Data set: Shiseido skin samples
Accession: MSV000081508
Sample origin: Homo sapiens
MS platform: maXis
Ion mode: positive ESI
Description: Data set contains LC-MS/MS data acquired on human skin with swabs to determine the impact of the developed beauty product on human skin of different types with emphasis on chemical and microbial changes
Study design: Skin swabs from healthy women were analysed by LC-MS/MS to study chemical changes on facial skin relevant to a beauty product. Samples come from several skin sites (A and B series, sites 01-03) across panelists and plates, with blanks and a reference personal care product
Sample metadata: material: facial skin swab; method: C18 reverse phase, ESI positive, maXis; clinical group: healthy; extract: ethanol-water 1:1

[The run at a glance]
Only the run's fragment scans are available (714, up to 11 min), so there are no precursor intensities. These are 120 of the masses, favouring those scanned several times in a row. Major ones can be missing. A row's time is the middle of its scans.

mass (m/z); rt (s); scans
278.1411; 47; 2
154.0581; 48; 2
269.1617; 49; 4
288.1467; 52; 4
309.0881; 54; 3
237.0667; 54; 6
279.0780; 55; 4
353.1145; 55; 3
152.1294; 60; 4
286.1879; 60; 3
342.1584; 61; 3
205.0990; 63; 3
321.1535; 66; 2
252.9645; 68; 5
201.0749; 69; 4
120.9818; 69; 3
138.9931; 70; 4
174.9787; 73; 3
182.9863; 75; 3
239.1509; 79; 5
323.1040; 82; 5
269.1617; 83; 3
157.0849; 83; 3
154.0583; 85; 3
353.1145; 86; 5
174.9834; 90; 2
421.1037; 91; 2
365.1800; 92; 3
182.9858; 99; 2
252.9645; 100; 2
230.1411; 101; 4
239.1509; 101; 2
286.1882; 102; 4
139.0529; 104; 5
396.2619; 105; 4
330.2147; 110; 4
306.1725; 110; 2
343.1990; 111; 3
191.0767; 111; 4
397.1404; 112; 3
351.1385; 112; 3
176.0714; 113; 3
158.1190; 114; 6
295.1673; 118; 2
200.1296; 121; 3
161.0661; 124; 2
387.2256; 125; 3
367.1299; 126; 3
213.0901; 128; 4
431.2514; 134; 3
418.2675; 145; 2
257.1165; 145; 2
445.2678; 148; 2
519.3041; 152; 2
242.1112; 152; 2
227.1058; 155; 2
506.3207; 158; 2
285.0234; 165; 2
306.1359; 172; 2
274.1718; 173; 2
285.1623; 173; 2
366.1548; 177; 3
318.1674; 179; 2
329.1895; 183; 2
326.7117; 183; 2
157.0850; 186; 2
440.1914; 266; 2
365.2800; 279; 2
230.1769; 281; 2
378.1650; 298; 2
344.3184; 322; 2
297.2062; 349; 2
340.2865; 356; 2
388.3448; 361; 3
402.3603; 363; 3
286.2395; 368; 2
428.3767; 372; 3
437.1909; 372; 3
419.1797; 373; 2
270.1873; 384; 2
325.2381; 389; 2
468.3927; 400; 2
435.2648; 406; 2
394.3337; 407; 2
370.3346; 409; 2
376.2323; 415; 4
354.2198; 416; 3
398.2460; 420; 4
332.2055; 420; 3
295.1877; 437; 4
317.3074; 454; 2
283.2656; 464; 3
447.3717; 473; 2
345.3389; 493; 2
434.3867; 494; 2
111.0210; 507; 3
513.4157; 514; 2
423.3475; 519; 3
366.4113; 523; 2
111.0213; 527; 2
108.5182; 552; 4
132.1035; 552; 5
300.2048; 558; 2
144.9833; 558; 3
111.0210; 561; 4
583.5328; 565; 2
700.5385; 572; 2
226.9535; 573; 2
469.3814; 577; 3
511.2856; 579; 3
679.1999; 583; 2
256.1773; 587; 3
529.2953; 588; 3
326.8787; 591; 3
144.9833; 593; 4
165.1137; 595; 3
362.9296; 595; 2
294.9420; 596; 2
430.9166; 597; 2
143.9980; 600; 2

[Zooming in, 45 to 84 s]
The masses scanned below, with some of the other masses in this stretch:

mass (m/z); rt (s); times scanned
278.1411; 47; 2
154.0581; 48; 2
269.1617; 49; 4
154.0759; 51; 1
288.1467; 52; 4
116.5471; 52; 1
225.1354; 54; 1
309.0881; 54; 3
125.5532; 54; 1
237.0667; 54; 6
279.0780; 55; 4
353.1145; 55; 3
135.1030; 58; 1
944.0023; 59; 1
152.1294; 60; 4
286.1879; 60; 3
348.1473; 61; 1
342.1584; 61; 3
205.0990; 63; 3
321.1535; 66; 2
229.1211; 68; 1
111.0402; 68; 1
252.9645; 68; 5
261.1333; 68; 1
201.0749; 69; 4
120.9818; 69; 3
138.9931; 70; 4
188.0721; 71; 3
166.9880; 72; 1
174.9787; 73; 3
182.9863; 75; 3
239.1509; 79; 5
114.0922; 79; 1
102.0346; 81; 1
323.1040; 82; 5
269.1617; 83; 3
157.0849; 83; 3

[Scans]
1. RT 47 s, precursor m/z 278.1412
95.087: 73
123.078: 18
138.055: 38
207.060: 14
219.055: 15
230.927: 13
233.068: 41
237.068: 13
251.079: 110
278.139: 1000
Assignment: Small ions: 95.087 C7H11+. No confident formula. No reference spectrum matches.

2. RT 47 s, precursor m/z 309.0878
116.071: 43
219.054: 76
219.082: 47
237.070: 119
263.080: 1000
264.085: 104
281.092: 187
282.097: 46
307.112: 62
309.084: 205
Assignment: [M+H]+ of C17H12N2O4; best candidate, uncertain: Flazin, O=C(O)c1cc2c([nH]c3ccccc32)c(-c2ccc(CO)o2)n1. Estimated probability 0.67.
Ranked candidates for C17H12N2O4 [M+H]+:
  Flazin, O=C(O)c1cc2c([nH]c3ccccc32)c(-c2ccc(CO)o2)n1 (0.67)
  O=C(O)c1ccc2c(=O)n3c(c(O)c2n1)-c1ccccc1CC3 (0.05)
  none of these (0.28)
Peaks:
  m/z 219.082 C16H11O+ (CH2N2O3 lost)
  m/z 263.080 C16H11N2O2+ (CH2O2 lost)
  m/z 281.092 C16H13N2O3+ (CO lost)
  m/z 309.084 precursor

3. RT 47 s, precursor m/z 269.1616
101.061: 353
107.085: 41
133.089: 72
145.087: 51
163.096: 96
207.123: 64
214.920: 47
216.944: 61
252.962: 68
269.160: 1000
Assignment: Ranked ion formulas (unconfirmed): C12H21N4O3+, score 0.09. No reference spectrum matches.

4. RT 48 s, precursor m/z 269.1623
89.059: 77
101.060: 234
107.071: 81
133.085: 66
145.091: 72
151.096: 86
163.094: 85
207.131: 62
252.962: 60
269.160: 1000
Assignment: Small ions: 89.059 C4H9O2+. No confident formula. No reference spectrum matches.

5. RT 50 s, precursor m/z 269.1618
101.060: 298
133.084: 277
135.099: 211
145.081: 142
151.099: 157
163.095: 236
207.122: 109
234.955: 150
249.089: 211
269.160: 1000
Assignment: Ranked ion formulas (unconfirmed): C12H21N4O3+, score 0.13. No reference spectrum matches.

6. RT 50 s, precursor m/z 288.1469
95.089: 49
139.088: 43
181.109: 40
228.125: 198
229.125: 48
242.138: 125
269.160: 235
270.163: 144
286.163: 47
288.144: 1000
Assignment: Losses from the precursor: C2H4O2 to 228.125. No confident formula. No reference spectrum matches.

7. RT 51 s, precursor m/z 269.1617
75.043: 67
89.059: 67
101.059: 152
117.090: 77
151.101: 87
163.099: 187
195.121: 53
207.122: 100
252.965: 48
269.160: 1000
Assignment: Small ions: 89.059 C4H9O2+, 75.043 C3H7O2+. Ranked ion formulas (unconfirmed): C12H21N4O3+, score 0.16. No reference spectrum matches.

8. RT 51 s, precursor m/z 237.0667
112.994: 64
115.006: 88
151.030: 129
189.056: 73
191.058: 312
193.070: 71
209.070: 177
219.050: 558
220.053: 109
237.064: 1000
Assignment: Best ion formula, uncertain: C14H9N2O2+. This scan alone may not settle the call.

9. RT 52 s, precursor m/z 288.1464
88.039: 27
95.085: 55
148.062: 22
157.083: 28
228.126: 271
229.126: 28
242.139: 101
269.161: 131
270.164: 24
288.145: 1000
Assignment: Losses from the precursor: CH2O2 to 242.139, C2H4O2 to 228.126. Small ions: 88.039 C3H6NO2+. No confident formula. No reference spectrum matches.

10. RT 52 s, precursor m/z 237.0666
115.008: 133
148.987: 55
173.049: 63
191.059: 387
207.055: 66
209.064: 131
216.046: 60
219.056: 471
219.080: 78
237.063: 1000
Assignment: Ion C14H9N2O2+, likely [M+H]+ of C14H8N2O2; structure open. This scan alone may not settle the call. Estimated probability 0.85.
Ranked candidates for C14H8N2O2 [M+H]+:
  O=c1[nH]c2cc3c4c(cccc4c2[nH]c1=O)C=C3 (0.22)
  O=c1ccc2nc(O)cc3c4ccccc4n1c23 (0.09)
  O=c1cccc(C#CC#Cc2cccc(=O)[nH]2)[nH]1 (0.07)
  none of these (0.62)
Peaks:
  m/z 191.059 C13H7N2+ (CH2O2 lost)
  m/z 207.055 C13H7N2O+ (CH2O lost)

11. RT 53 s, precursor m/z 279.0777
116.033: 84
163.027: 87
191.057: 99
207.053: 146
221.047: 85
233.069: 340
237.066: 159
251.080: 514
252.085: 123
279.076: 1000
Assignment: Best ion formula, uncertain: C16H11N2O3+. This scan alone may not settle the call. Estimated probability 0.74.
Peaks:
  m/z 233.069 C15H9N2O+ (CH2O2 lost)
  m/z 237.066 C14H9N2O2+ (C2H2O lost)
  m/z 251.080 C15H11N2O2+ (CO lost)
  m/z 279.076 precursor

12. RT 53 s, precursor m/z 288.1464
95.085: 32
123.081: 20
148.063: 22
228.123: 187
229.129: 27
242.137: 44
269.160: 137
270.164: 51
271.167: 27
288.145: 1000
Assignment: Losses from the precursor: C2H4O2 to 228.123. No confident formula. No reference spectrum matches.

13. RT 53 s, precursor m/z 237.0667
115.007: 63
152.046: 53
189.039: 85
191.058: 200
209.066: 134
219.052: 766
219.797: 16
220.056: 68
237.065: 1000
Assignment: Likely metal adduct ion. Estimated probability 0.87.

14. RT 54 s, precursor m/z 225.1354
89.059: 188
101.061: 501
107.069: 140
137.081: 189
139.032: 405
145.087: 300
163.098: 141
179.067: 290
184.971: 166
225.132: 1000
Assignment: Best ion formula, uncertain: C9H21O6+. The call may need more than this one scan. Estimated probability 0.56.
Ranked candidates for C9H20O6 [M+H]+:
  3-[2-[2-(2-hydroxyethoxy)ethoxy]ethoxy]propane-1,2-diol, OCCOCCOCCOCC(O)CO (0.12)
  OCCOCCOCC(O)COCCO (0.05)
  none of these (0.83)
Peaks:
  m/z 89.059 C4H9O2+
  m/z 101.061 C5H9O2+
  m/z 107.069 C4H11O3+
  m/z 137.081 C5H13O4+ (C4H8O2 lost)
  m/z 145.087 C7H13O3+
  m/z 163.098 C7H15O4+ (C2H6O2 lost)
  m/z 225.132 precursor

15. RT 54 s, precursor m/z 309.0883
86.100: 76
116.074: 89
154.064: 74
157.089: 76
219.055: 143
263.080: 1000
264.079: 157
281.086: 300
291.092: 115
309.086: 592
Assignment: Ion C17H13N2O4+, likely [M+H]+ of C17H12N2O4; structure open. This scan alone may not settle the call. Estimated probability 0.76.
Ranked candidates for C17H12N2O4 [M+H]+:
  Flazin, O=C(O)c1cc2c([nH]c3ccccc32)c(-c2ccc(CO)o2)n1 (0.35)
  none of these (0.65)
Peaks:
  m/z 154.064 C11H8N+
  m/z 263.080 C16H11N2O2+ (CH2O2 lost)
  m/z 309.086 precursor

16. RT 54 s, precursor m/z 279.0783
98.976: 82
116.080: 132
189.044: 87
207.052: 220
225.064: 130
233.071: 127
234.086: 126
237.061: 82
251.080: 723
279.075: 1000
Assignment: Best ion formula, uncertain: C16H11N2O3+. This scan alone may not settle the call. Estimated probability 0.73.
Peaks:
  m/z 225.064 C13H9N2O2+ (C3H2O lost)
  m/z 233.071 C15H9N2O+ (CH2O2 lost)
  m/z 251.080 C15H11N2O2+ (CO lost)
  m/z 279.075 precursor

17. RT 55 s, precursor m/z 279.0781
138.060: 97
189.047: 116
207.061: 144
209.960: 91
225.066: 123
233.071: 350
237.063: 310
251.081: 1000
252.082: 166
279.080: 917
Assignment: Best ion formula, uncertain: C16H11N2O3+. This scan alone may not settle the call. Estimated probability 0.75.
Peaks:
  m/z 225.066 C13H9N2O2+ (C3H2O lost)
  m/z 233.071 C15H9N2O+ (CH2O2 lost)
  m/z 251.081 C15H11N2O2+ (CO lost)
  m/z 279.080 precursor

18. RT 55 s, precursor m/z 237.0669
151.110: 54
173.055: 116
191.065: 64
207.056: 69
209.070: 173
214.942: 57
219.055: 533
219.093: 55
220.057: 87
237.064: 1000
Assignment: Ion C14H9N2O2+, likely [M+H]+ of C14H8N2O2; structure open. This scan alone may not settle the call. Estimated probability 0.85.
Ranked candidates for C14H8N2O2 [M+H]+:
  O=c1[nH]c2cc3c4c(cccc4c2[nH]c1=O)C=C3 (0.22)
  O=c1ccc2nc(O)cc3c4ccccc4n1c23 (0.09)
  O=c1cccc(C#CC#Cc2cccc(=O)[nH]2)[nH]1 (0.07)
  none of these (0.62)
Peaks:
  m/z 207.056 C13H7N2O+ (CH2O lost)
  m/z 209.070 C13H9N2O+ (CO lost)
  m/z 237.064 precursor

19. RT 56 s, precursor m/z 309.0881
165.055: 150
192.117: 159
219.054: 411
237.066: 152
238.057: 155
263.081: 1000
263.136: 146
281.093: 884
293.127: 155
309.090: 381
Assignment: Ion C17H13N2O4+, likely [M+H]+ of C17H12N2O4; structure open. Estimated probability 0.70.
Ranked candidates for C17H12N2O4 [M+H]+:
  Flazin, O=C(O)c1cc2c([nH]c3ccccc32)c(-c2ccc(CO)o2)n1 (0.32)
  none of these (0.68)
Peaks:
  m/z 165.055 C9H9O3+
  m/z 237.066 C14H9N2O2+ (C3H4O2 lost)
  m/z 263.081 C16H11N2O2+ (CH2O2 lost)
  m/z 281.093 C16H13N2O3+ (CO lost)
  m/z 309.090 precursor

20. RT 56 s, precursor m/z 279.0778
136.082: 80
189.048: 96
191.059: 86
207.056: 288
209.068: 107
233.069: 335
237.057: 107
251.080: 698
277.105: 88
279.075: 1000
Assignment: Best ion formula, uncertain: C16H11N2O3+. This scan alone may not settle the call. Estimated probability 0.75.
Peaks:
  m/z 191.059 C13H7N2+ (C3H4O3 lost)
  m/z 207.056 C13H7N2O+ (C3H4O2 lost)
  m/z 233.069 C15H9N2O+ (CH2O2 lost)
  m/z 237.057 C15H9O3+ (CH2N2 lost)
  m/z 251.080 C15H11N2O2+ (CO lost)
  m/z 279.075 precursor

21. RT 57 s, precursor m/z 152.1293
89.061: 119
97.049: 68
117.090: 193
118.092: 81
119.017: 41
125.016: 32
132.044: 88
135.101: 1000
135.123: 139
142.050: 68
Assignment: Ion C6H18NO3+, likely [M+NH4]+ of C6H14O3; structure open. This scan alone may not settle the call. Estimated probability 0.90.
Ranked candidates for C6H14O3 [M+NH4]+:
  2-(2-Ethoxyethoxy)ethanol, CCOCCOCCO (0.25)
  1,1'-oxydi-2-propanol, CC(O)COCC(C)O (0.05)
  3-(3-hydroxypropoxy)propan-1-ol, OCCCOCCCO (0.04)
  none of these (0.66)
Peaks:
  m/z 89.061 C4H9O2+
  m/z 117.090 C6H13O2+ (H2O + NH3 lost)
  m/z 135.101 C6H15O3+ (NH3 lost)

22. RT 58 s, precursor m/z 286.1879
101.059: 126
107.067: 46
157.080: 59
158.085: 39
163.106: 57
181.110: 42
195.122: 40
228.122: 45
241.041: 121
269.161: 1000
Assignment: Ion C11H28NO7+, likely [M+NH4]+ of C11H24O7; structure open. This scan alone may not settle the call. Estimated probability 0.87.
Ranked candidates for C11H24O7 [M+NH4]+:
  1,3-bis[2-(2-hydroxyethoxy)ethoxy]propan-2-ol, OCCOCCOCC(O)COCCOCCO (0.22)
  OCCOCC(CO)(COCCO)COCCO (0.08)
  COCC(O)COCC(O)COCC(O)COC (0.04)
  COCC(CO)(CO)COCC(CO)(CO)CO (0.03)
  OCCOCCOCCOCC(CO)(CO)CO (0.03)
  none of these (0.60)
Peaks:
  m/z 101.059 C5H9O2+
  m/z 195.122 C8H19O5+ (C3H9NO2 lost)
  m/z 269.161 C11H25O7+ (NH3 lost)

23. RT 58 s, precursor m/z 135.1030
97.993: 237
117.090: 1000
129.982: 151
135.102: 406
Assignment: Elutes with scan 21, and the two masses fit one molecule, C6H14O3, as [M+NH4]+ there and [M+H]+ here. So this ion is probably C6H15O3+.
Peaks:
  m/z 117.090 C6H13O2+ (H2O lost)
  m/z 135.102 precursor

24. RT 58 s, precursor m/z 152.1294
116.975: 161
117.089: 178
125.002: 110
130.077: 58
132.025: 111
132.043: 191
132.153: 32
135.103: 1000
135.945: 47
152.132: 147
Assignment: Ion C6H18NO3+, likely [M+NH4]+ of C6H14O3; structure open. This scan alone may not settle the call. Estimated probability 0.92.
Ranked candidates for C6H14O3 [M+NH4]+:
  1,1'-oxydi-2-propanol, CC(O)COCC(C)O (0.12)
  2-(2-Ethoxyethoxy)ethanol, CCOCCOCCO (0.09)
  none of these (0.79)
Peaks:
  m/z 117.089 C6H13O2+ (H2O + NH3 lost)
  m/z 135.103 C6H15O3+ (NH3 lost)

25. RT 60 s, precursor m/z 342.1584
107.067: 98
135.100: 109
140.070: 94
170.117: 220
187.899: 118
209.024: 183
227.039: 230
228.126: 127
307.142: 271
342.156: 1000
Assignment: Small ions: 135.100 C6H15O3+. No confident formula. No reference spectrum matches.

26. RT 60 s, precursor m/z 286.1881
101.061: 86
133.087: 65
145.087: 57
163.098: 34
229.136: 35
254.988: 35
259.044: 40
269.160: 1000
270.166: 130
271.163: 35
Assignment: Ion C11H28NO7+, likely [M+NH4]+ of C11H24O7; structure open. This scan alone may not settle the call. Estimated probability 0.90.
Ranked candidates for C11H24O7 [M+NH4]+:
  2-[2-[2,3-bis(2-hydroxyethoxy)propoxy]ethoxy]ethanol, OCCOCCOCC(COCCO)OCCO (0.12)
  1,3-bis[2-(2-hydroxyethoxy)ethoxy]propan-2-ol, OCCOCCOCC(O)COCCOCCO (0.12)
  OCCOCC(CO)(COCCO)COCCO (0.06)
  COCC(CO)(CO)COCC(CO)(CO)CO (0.06)
  none of these (0.64)
Peaks:
  m/z 101.061 C5H9O2+
  m/z 133.087 C6H13O3+
  m/z 145.087 C7H13O3+
  m/z 269.160 C11H25O7+ (NH3 lost)

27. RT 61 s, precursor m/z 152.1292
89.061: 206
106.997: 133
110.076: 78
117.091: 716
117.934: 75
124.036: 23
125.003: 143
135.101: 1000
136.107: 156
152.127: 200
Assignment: Ion C6H18NO3+, likely [M+NH4]+ of C6H14O3; structure open. Estimated probability 0.78.
Ranked candidates for C6H14O3 [M+NH4]+:
  1,1'-oxydi-2-propanol, CC(O)COCC(C)O (0.17)
  poly(propylene glycol) macromolecule, CC(O)COC(C)CO (0.12)
  3-(3-hydroxypropoxy)propan-1-ol, OCCCOCCCO (0.07)
  none of these (0.64)
Peaks:
  m/z 89.061 C4H9O2+
  m/z 117.091 C6H13O2+ (H2O + NH3 lost)
  m/z 135.101 C6H15O3+ (NH3 lost)
  m/z 152.127 precursor

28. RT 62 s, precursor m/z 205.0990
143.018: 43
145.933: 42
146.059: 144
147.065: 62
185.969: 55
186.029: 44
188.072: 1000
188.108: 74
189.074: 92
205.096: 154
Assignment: Likely Tryptophan, NC(Cc1c[nH]c2ccccc12)C(=O)O (C11H12N2O2, [M+H]+). This scan alone may not settle the call. Estimated probability 0.71.
Ranked candidates for C11H12N2O2 [M+H]+:
  Tryptophan, NC(Cc1c[nH]c2ccccc12)C(=O)O (0.71)
  none of these (0.29)
Peaks:
  m/z 146.059 C9H8NO+ (C2H5NO lost)
  m/z 188.072 C11H10NO2+ (NH3 lost)
  m/z 205.096 precursor

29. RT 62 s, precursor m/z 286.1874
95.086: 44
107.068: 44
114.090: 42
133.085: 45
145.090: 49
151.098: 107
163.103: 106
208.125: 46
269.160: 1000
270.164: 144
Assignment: Ion C11H28NO7+, likely [M+NH4]+ of C11H24O7; structure open. Estimated probability 0.93.
Ranked candidates for C11H24O7 [M+NH4]+:
  1,3-bis[2-(2-hydroxyethoxy)ethoxy]propan-2-ol, OCCOCCOCC(O)COCCOCCO (0.27)
  OCCOCC(CO)(COCCO)COCCO (0.10)
  COCC(O)COCC(O)COCC(O)COC (0.05)
  COCC(CO)(CO)COCC(CO)(CO)CO (0.04)
  OCCOCCOCCOCC(CO)(CO)CO (0.04)
  none of these (0.50)
Peaks:
  m/z 95.086 C7H11+
  m/z 133.085 C6H13O3+
  m/z 151.098 C6H15O4+
  m/z 269.160 C11H25O7+ (NH3 lost)

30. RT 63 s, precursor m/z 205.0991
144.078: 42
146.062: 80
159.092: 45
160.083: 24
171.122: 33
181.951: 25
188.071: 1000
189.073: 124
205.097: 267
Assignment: [M+H]+ of C11H12N2O2; best candidate, uncertain: Tryptophan, NC(Cc1c[nH]c2ccccc12)C(=O)O. This scan alone may not settle the call. Estimated probability 0.69.
Ranked candidates for C11H12N2O2 [M+H]+:
  Tryptophan, NC(Cc1c[nH]c2ccccc12)C(=O)O (0.69)
  2-(1H-indol-3-ylmethylamino)acetic acid, O=C(O)CNCc1c[nH]c2ccccc12 (0.04)
  none of these (0.27)
Peaks:
  m/z 146.062 C9H8NO+ (C2H5NO lost)
  m/z 159.092 C10H11N2+ (CH2O2 lost)
  m/z 188.071 C11H10NO2+ (NH3 lost)
  m/z 205.097 precursor

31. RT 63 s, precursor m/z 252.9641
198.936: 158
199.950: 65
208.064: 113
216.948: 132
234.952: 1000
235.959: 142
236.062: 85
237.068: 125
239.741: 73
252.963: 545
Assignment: Likely inorganic or metal-containing ion. Estimated probability 0.80.

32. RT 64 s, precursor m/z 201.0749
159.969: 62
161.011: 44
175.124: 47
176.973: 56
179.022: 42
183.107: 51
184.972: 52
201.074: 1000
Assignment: Likely inorganic or metal-containing ion. This scan alone may not settle the call. Estimated probability 0.77.

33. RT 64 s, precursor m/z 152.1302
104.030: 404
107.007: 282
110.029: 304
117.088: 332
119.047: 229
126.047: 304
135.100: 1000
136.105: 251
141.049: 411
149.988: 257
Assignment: Best ion formula, uncertain: C6H18NO3+. This scan alone may not settle the call. Some main peaks are unassigned, so the spectrum may be mixed.

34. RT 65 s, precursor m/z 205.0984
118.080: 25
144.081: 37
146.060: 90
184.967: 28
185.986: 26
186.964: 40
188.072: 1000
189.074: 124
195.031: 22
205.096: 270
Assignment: Ion C11H13N2O2+, likely [M+H]+ of C11H12N2O2; structure open. This scan alone may not settle the call. Estimated probability 0.92.
Ranked candidates for C11H12N2O2 [M+H]+:
  2-(1H-indol-3-ylmethylamino)acetic acid, O=C(O)CNCc1c[nH]c2ccccc12 (0.12)
  Tryptophan, NC(Cc1c[nH]c2ccccc12)C(=O)O (0.12)
  Isotryptophan, NC(Cc1cc2ccccc2[nH]1)C(=O)O (0.07)
  none of these (0.69)
Peaks:
  m/z 146.060 C9H8NO+ (C2H5NO lost)
  m/z 188.072 C11H10NO2+ (NH3 lost)
  m/z 205.096 precursor

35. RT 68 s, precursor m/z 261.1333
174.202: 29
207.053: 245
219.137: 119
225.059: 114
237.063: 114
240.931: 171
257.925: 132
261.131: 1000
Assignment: Best ion formula, uncertain: C10H22NaO6+. This ion alone may not settle the call.

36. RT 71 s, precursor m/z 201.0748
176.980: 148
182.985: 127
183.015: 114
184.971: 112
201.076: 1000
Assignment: Likely inorganic or metal-containing ion. This scan alone may not settle the call. Estimated probability 0.78.

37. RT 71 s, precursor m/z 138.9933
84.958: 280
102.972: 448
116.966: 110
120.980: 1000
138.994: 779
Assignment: Reads as calcium adduct ion (CaCH7O5+). This scan alone may not settle the call. Estimated probability 0.76.

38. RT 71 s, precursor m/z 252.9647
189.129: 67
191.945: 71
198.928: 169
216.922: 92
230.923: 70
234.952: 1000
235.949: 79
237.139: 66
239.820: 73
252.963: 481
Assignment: Likely inorganic or metal-containing ion. This scan alone may not settle the call. Estimated probability 0.76.

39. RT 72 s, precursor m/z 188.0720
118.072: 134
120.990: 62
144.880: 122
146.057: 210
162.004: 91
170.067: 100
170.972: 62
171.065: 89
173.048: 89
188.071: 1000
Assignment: Ion formula C11H10NO2+; adduct and structure open. This scan alone may not settle the call.

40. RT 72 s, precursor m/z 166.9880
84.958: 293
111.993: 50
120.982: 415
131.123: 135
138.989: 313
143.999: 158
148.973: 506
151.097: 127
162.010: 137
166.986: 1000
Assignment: Likely inorganic or metal-containing ion. Estimated probability 0.80.

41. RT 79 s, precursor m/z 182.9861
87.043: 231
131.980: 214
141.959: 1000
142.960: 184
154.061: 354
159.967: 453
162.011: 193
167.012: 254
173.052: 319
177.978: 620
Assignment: Best ion formula, uncertain: C9H4NaOS+. This scan alone may not settle the call. Some main peaks are unassigned, so the spectrum may be mixed.

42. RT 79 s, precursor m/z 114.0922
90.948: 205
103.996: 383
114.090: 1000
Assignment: Ion formula C6H12NO+; adduct and structure open. This scan alone may not settle the call.

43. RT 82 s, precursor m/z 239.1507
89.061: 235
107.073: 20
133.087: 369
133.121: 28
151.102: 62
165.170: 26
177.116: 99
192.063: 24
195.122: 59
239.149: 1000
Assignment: [M+H]+ of C10H22O6: pentaethylene glycol, OCCOCCOCCOCCOCCO. Estimated probability 0.92.
Ranked candidates for C10H22O6 [M+H]+:
  pentaethylene glycol, OCCOCCOCCOCCOCCO (0.92)
  none of these (0.08)
Peaks:
  m/z 89.061 C4H9O2+ (piece *CCOCCO)
  m/z 133.087 C6H13O3+ (piece *CCOCCOCCO)
  m/z 133.121 C7H17O2+
  m/z 195.122 C8H19O5+ (C2H4O lost)
  m/z 239.149 precursor

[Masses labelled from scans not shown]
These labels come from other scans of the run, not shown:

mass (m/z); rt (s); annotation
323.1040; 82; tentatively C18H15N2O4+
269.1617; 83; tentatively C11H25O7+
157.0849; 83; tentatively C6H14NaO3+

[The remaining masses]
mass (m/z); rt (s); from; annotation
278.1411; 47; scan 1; unlabelled
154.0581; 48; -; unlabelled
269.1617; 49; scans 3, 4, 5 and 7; unlabelled
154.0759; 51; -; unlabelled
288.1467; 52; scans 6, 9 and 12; unlabelled
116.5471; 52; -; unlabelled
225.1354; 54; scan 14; tentatively C9H21O6+
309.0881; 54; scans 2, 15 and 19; tentatively Flazin, C17H12N2O4 [M+H]+
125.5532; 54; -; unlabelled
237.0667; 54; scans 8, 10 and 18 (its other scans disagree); probably C14H8N2O2 [M+H]+
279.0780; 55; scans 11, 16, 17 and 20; tentatively C16H11N2O3+
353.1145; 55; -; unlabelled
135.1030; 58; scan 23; probably C6H14O3 [M+H]+
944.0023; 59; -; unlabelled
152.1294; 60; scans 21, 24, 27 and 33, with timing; probably [M+NH4]+ of the molecule that gives 135.1030 (C6H14O3)
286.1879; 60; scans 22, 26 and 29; probably C11H24O7 [M+NH4]+
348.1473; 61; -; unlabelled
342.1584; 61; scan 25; unlabelled
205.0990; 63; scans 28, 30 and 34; likely Tryptophan, C11H12N2O2 [M+H]+
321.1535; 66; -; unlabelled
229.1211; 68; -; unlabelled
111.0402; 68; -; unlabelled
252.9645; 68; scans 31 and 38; probably an inorganic or metal-containing ion
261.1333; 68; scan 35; tentatively C10H22NaO6+
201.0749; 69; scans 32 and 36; probably an inorganic or metal-containing ion
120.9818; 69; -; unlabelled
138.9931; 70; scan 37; probably a calcium adduct ion
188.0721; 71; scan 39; probably C11H10NO2+
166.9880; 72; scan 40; probably an inorganic or metal-containing ion
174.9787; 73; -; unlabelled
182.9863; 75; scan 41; tentatively C9H4NaOS+ (the spectrum may be mixed)
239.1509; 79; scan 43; pentaethylene glycol, C10H22O6 [M+H]+, usually a lab contaminant
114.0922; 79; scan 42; probably C6H12NO+
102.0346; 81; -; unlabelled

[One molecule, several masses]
- At 58 s, 2 masses probably come from one molecule, C6H14O3: 135.1030 [M+H]+ and 152.1294 [M+NH4]+.